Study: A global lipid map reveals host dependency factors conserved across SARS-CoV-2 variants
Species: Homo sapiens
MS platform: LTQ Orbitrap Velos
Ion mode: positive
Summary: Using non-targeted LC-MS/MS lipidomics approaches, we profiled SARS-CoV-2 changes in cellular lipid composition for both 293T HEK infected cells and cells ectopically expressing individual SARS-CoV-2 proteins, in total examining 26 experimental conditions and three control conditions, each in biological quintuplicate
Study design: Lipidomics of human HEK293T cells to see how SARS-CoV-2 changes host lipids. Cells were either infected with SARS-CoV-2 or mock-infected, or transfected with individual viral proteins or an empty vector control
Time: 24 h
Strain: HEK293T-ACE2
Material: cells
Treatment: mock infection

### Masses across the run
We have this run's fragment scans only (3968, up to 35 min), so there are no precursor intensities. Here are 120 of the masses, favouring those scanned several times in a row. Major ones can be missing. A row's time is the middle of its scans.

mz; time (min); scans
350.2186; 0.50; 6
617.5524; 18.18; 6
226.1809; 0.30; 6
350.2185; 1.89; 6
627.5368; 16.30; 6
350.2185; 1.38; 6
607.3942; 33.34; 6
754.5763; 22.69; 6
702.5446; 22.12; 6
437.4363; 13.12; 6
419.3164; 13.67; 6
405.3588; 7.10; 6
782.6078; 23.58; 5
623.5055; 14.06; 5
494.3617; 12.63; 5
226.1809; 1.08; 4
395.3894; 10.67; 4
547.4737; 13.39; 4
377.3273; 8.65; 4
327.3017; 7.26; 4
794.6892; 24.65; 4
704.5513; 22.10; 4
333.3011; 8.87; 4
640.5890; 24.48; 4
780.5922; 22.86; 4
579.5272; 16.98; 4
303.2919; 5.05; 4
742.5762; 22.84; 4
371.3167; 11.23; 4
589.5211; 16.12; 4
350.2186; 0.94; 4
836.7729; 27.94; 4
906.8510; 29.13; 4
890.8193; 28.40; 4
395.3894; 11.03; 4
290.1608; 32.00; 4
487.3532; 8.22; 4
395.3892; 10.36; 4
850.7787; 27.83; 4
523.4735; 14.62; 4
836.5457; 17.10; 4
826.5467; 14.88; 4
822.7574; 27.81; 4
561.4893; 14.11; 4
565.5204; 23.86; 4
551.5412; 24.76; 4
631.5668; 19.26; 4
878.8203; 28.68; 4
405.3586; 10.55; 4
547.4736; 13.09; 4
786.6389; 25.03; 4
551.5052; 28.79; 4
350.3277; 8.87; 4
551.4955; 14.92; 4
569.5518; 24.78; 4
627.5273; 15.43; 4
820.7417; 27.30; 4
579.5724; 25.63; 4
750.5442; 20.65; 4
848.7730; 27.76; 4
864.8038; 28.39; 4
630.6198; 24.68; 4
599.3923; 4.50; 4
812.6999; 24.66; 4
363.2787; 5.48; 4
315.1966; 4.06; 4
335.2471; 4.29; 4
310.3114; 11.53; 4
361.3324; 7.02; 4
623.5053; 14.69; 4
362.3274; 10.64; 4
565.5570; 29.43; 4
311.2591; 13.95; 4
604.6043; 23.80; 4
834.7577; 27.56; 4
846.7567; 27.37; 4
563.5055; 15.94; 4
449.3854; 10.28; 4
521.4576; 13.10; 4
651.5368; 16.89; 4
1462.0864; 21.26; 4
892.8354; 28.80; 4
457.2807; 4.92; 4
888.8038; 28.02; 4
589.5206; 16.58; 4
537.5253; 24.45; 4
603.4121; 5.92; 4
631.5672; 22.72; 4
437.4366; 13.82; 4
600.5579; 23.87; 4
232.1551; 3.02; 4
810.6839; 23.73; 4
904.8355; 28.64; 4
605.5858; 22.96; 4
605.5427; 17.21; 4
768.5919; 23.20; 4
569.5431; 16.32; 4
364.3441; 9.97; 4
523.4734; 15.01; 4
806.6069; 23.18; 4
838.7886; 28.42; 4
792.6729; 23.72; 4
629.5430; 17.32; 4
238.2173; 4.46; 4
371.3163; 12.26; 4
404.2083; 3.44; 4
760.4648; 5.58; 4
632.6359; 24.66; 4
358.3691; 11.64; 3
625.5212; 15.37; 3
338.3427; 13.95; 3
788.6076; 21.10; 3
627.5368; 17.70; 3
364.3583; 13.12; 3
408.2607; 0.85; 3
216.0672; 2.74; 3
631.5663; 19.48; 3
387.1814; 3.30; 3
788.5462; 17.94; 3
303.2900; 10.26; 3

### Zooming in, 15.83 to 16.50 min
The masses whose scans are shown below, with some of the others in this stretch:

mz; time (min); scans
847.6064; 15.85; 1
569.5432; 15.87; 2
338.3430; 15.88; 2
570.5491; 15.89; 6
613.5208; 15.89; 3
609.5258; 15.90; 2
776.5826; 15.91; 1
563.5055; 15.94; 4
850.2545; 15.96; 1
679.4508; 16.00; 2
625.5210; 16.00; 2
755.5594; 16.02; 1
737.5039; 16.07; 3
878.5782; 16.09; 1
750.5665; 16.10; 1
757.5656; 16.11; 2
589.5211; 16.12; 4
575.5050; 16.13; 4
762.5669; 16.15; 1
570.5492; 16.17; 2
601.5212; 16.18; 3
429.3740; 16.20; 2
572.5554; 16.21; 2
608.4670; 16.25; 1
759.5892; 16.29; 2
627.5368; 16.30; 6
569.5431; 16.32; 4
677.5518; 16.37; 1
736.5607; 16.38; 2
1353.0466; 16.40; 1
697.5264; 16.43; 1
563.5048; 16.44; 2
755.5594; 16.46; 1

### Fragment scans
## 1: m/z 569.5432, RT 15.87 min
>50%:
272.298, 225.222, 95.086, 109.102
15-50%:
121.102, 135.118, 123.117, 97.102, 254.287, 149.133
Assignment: By mass alone: 149.133 C11H17+, 135.118 C10H15+, 123.117 C9H15+, 121.102 C9H13+, 109.102 C8H13+, 97.102 C7H13+, 95.086 C7H11+. No confident formula. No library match.

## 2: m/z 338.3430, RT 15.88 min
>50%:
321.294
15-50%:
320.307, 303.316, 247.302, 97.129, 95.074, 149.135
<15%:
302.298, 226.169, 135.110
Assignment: The ion is C22H44NO+. This scan alone may not settle the call. Some main peaks are unassigned, so the spectrum may be mixed.

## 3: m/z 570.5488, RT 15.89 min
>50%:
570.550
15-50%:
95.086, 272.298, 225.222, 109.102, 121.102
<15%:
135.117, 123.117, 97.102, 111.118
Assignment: By mass alone: 135.117 C10H15+, 123.117 C9H15+, 121.102 C9H13+, 111.118 C8H15+, 109.102 C8H13+, 97.102 C7H13+, 95.086 C7H11+. No confident formula. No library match.

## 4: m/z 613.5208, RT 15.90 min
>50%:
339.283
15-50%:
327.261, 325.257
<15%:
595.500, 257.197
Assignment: The ion is C40H69O4+. This scan alone may not settle the call. Some main peaks are unassigned, so the spectrum may be mixed.

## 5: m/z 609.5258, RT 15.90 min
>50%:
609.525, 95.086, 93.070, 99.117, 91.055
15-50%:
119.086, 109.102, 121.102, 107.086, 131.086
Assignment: Candidate ion formulas, none certain: C41H69O3+, score 0.83. If right, neutral C41H68O3, [M+H]+. If C41H69O3+: peaks explained: 131.086 C10H11+, 121.102 C9H13+, 119.086 C9H11+, 109.102 C8H13+, 107.086 C8H11+, 99.117 C7H15+, 95.086 C7H11+, 93.070 C7H9+, 91.055 C7H7+. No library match.

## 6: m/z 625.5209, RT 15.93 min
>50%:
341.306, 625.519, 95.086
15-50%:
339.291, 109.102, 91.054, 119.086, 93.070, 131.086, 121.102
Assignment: Ion formula probably C41H69O4+.
Fragment ions: m/z 625.519 C41H69O4+ (precursor); m/z 341.306 C21H41O3+; m/z 339.291 C21H39O3+; m/z 131.086 C10H11+; m/z 121.102 C9H13+; m/z 119.086 C9H11+; m/z 109.102 C8H13+; m/z 95.086 C7H11+; m/z 93.070 C7H9+; m/z 91.054 C7H7+

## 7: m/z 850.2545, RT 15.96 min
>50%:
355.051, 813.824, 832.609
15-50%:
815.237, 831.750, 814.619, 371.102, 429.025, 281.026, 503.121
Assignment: Likely siloxane background ion. This scan alone may not settle the call. Confidence 0.93.

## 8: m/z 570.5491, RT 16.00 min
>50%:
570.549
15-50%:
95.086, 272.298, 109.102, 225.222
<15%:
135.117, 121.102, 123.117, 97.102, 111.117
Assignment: By mass alone: 135.117 C10H15+, 123.117 C9H15+, 121.102 C9H13+, 111.117 C8H15+, 109.102 C8H13+, 97.102 C7H13+, 95.086 C7H11+. No confident formula. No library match.

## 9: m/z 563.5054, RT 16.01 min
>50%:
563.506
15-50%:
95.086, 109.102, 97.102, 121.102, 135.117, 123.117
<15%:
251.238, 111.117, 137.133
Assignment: The ion is C36H67O4+. Confidence 0.99. Likely class: Glycerolipids.
Fragment ions: m/z 563.506 C36H67O4+ (precursor); m/z 251.238 C17H31O+; m/z 137.133 C10H17+; m/z 135.117 C10H15+; m/z 123.117 C9H15+; m/z 121.102 C9H13+; m/z 111.117 C8H15+; m/z 109.102 C8H13+; m/z 97.102 C7H13+; m/z 95.086 C7H11+

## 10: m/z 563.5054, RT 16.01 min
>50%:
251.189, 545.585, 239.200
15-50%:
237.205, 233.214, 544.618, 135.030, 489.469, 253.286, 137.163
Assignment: The ion is C36H67O4+. This scan alone may not settle the call. Some main peaks are unassigned, so the spectrum may be mixed.

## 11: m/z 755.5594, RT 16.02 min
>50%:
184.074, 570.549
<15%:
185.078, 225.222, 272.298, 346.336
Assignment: Candidate ion formulas, none certain: C45H75N2O7+, score 0.19. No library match.

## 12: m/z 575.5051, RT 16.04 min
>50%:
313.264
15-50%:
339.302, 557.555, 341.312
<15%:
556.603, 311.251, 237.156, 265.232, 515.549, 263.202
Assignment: The ion is C37H67O4+. This scan alone may not settle the call. Some main peaks are unassigned, so the spectrum may be mixed.

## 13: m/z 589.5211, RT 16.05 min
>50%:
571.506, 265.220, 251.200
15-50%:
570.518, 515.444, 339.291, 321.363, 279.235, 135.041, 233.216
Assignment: The ion is C38H69O4+. This scan alone may not settle the call.

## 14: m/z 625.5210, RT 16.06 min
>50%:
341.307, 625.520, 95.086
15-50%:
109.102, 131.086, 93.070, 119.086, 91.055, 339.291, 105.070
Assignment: Ion formula probably C41H69O4+.
Fragment ions: m/z 625.520 C41H69O4+ (precursor); m/z 341.307 C21H41O3+; m/z 339.291 C21H39O3+; m/z 131.086 C10H11+; m/z 119.086 C9H11+; m/z 109.102 C8H13+; m/z 105.070 C8H9+; m/z 95.086 C7H11+; m/z 93.070 C7H9+; m/z 91.055 C7H7+

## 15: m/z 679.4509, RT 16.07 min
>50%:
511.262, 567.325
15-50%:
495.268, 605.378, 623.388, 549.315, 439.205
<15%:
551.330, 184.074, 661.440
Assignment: Ion formula probably C42H64O5P+. Confidence 0.53.
Fragment ions: m/z 661.440 C42H62O4P+ (loss of H2O); m/z 623.388 C38H56O5P+ (loss of C4H8); m/z 605.378 C38H54O4P+ (loss of C4H10O); m/z 567.325 C34H48O5P+; m/z 551.330 C34H48O4P+; m/z 549.315 C34H46O4P+; m/z 511.262 C30H40O5P+; m/z 495.268 C30H40O4P+; m/z 439.205 C26H32O4P+
Possible structures for C42H63O5P [M+H]+ (probability): CC(C)(C)c1ccc(OP(=O)(Oc2ccc(C(C)(C)C)cc2C(C)(C)C)Oc2ccc(C(C)(C)CO)cc2C(C)(C)C)c(C(C)(C)C)c1 (in silico) 0.14; none of these 0.86

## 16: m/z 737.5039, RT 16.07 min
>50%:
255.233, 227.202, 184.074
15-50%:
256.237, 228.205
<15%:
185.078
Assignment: Candidate ion formulas, none certain: C36H74NaO13+, score 0.51. If right, neutral C36H74O13, [M+Na]+. If C36H74NaO13+: fragments: 255.233 C16H31O2+, 227.202 C14H27O2+. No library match.

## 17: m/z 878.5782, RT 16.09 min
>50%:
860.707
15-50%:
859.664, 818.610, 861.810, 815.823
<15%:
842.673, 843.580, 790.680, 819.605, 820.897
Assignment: Ion formula probably C45H85NO13P+. Some main peaks are unassigned, so the spectrum may be mixed.

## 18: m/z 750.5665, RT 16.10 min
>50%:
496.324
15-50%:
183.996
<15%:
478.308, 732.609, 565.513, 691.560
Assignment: Ion formula probably C40H81NO9P+. This scan alone may not settle the call. Some main peaks are unassigned, so the spectrum may be mixed.

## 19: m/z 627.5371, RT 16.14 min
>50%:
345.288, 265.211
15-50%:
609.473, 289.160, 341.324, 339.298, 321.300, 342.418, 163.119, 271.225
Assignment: The ion is C41H71O4+. This scan alone may not settle the call. Some main peaks are unassigned, so the spectrum may be mixed.

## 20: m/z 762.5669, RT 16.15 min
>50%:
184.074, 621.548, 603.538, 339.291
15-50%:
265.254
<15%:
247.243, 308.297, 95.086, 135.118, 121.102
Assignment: The ion is C41H81NO9P+. Confidence 0.96.
Fragment ions: m/z 621.548 C39H73O5+; m/z 603.538 C39H71O4+; m/z 339.291 C21H39O3+; m/z 308.297 C20H38NO+; m/z 265.254 C18H33O+; m/z 247.243 C18H31+; m/z 184.074 C5H15NO4P+; m/z 135.118 C10H15+; m/z 121.102 C9H13+; m/z 95.086 C7H11+

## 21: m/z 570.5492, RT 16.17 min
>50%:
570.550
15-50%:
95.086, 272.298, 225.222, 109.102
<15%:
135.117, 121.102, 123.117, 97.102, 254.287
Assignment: By mass alone: 135.117 C10H15+, 123.117 C9H15+, 121.102 C9H13+, 109.102 C8H13+, 97.102 C7H13+, 95.086 C7H11+. No confident formula. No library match.

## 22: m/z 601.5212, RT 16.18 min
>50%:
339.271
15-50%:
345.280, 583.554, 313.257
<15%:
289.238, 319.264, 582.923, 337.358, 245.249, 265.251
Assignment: The ion is C39H69O4+. This scan alone may not settle the call. Some main peaks are unassigned, so the spectrum may be mixed.

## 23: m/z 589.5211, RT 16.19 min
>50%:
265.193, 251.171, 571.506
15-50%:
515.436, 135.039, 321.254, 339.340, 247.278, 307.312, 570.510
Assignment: Ion formula probably C38H69O4+. Some main peaks are unassigned, so the spectrum may be mixed.

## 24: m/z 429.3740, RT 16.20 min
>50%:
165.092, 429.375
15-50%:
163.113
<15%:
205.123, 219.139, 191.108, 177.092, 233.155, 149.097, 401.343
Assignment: The ion is C29H49O2+. Confidence 0.96.
Fragment ions: m/z 429.375 C29H49O2+ (precursor); m/z 401.343 C27H45O2+ (loss of C2H4); m/z 233.155 C15H21O2+; m/z 219.139 C14H19O2+; m/z 205.123 C13H17O2+; m/z 191.108 C12H15O2+; m/z 177.092 C11H13O2+; m/z 165.092 C10H13O2+; m/z 163.113 C11H15O+; m/z 149.097 C10H13O+

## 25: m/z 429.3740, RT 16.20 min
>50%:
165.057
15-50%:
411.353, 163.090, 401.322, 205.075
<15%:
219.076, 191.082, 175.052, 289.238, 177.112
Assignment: The ion is C29H49O2+. This scan alone may not settle the call. Some main peaks are unassigned, so the spectrum may be mixed.

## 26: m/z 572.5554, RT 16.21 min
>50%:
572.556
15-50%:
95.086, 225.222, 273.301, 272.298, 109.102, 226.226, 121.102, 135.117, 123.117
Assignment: By mass alone: 135.117 C10H15+, 123.117 C9H15+, 121.102 C9H13+, 109.102 C8H13+, 95.086 C7H11+. No confident formula. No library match.

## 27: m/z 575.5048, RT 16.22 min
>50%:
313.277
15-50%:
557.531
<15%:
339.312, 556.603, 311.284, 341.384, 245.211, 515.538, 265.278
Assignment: Ion formula probably C37H67O4+. Some main peaks are unassigned, so the spectrum may be mixed.

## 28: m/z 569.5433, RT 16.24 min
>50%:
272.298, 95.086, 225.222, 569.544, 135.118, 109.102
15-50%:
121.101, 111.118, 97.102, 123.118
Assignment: By mass alone: 135.118 C10H15+, 123.118 C9H15+, 121.101 C9H13+, 111.118 C8H15+, 109.102 C8H13+, 97.102 C7H13+, 95.086 C7H11+. No confident formula. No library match.

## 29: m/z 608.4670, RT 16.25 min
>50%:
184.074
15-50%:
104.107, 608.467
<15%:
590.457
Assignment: Level 3: LPC 24:0 | C32H66NO7P | [M+H]+.
Fragment ions: m/z 608.467 C32H67NO7P+ (precursor); m/z 590.457 C32H65NO6P+ (loss of H2O); m/z 184.074 C5H15NO4P+; m/z 104.107 C5H14NO+

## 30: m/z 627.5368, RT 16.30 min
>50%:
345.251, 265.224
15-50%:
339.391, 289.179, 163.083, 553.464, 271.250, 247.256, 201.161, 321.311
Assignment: The ion is C41H71O4+. This scan alone may not settle the call. Some main peaks are unassigned, so the spectrum may be mixed.

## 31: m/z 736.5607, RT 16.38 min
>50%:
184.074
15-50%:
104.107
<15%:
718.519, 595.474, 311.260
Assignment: Ion formula probably C38H79N3O8P+. Confidence 0.50.
Fragment ions: m/z 184.074 C5H15NO4P+; m/z 104.107 C5H14NO+

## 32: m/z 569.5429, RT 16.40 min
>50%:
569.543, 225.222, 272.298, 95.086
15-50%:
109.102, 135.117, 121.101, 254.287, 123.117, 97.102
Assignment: By mass alone: 135.117 C10H15+, 123.117 C9H15+, 121.101 C9H13+, 109.102 C8H13+, 97.102 C7H13+, 95.086 C7H11+. No confident formula. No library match.

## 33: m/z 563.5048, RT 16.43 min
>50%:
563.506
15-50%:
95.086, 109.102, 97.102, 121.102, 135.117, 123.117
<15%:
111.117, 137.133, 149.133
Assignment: The ion is C36H67O4+. Confidence 0.99.
Fragment ions: m/z 563.506 C36H67O4+ (precursor); m/z 149.133 C11H17+; m/z 137.133 C10H17+; m/z 135.117 C10H15+; m/z 123.117 C9H15+; m/z 121.102 C9H13+; m/z 111.117 C8H15+; m/z 109.102 C8H13+; m/z 97.102 C7H13+; m/z 95.086 C7H11+

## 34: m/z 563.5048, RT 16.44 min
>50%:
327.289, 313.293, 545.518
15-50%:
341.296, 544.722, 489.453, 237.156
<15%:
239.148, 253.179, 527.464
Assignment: The ion is C36H67O4+. This scan alone may not settle the call. Some main peaks are unassigned, so the spectrum may be mixed.

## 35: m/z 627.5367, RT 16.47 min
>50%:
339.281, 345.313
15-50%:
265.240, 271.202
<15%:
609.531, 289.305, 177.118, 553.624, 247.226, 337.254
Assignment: The ion is C41H71O4+. This scan alone may not settle the call. Some main peaks are unassigned, so the spectrum may be mixed.

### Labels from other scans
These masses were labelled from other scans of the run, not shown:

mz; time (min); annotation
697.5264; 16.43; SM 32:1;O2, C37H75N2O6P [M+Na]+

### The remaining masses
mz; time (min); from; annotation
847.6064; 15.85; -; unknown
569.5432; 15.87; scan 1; unknown
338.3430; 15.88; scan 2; probably C22H44NO+ (the spectrum may be mixed)
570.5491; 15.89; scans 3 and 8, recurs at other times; unknown (perhaps background, or a peak's tail)
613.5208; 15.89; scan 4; probably C40H69O4+ (the spectrum may be mixed)
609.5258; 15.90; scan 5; unknown
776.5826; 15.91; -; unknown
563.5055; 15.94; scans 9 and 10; C36H67O4+
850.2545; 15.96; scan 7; probably a siloxane background ion
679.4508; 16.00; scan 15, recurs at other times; tentatively C42H64O5P+ (perhaps background, or a peak's tail)
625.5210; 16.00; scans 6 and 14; tentatively C41H69O4+
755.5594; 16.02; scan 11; unknown
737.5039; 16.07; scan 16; unknown
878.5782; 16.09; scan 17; tentatively C45H85NO13P+ (the spectrum may be mixed)
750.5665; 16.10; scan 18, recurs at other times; tentatively C40H81NO9P+ (the spectrum may be mixed) (perhaps background, or a peak's tail)
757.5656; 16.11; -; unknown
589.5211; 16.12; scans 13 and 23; probably C38H69O4+
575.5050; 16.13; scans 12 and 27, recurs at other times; probably C37H67O4+ (the spectrum may be mixed) (perhaps background, or a peak's tail)
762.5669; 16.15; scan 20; C41H81NO9P+
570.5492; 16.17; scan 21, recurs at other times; unknown (perhaps background, or a peak's tail)
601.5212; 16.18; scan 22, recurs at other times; probably C39H69O4+ (the spectrum may be mixed) (perhaps background, or a peak's tail)
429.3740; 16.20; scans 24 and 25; C29H49O2+
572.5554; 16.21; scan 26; unknown
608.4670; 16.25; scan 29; LPC 24:0, C32H66NO7P [M+H]+
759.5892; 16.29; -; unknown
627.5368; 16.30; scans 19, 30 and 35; probably C41H71O4+ (the spectrum may be mixed)
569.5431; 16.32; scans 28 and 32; unknown
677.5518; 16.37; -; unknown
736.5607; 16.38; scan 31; tentatively C38H79N3O8P+
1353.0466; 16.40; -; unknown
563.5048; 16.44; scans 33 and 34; C36H67O4+
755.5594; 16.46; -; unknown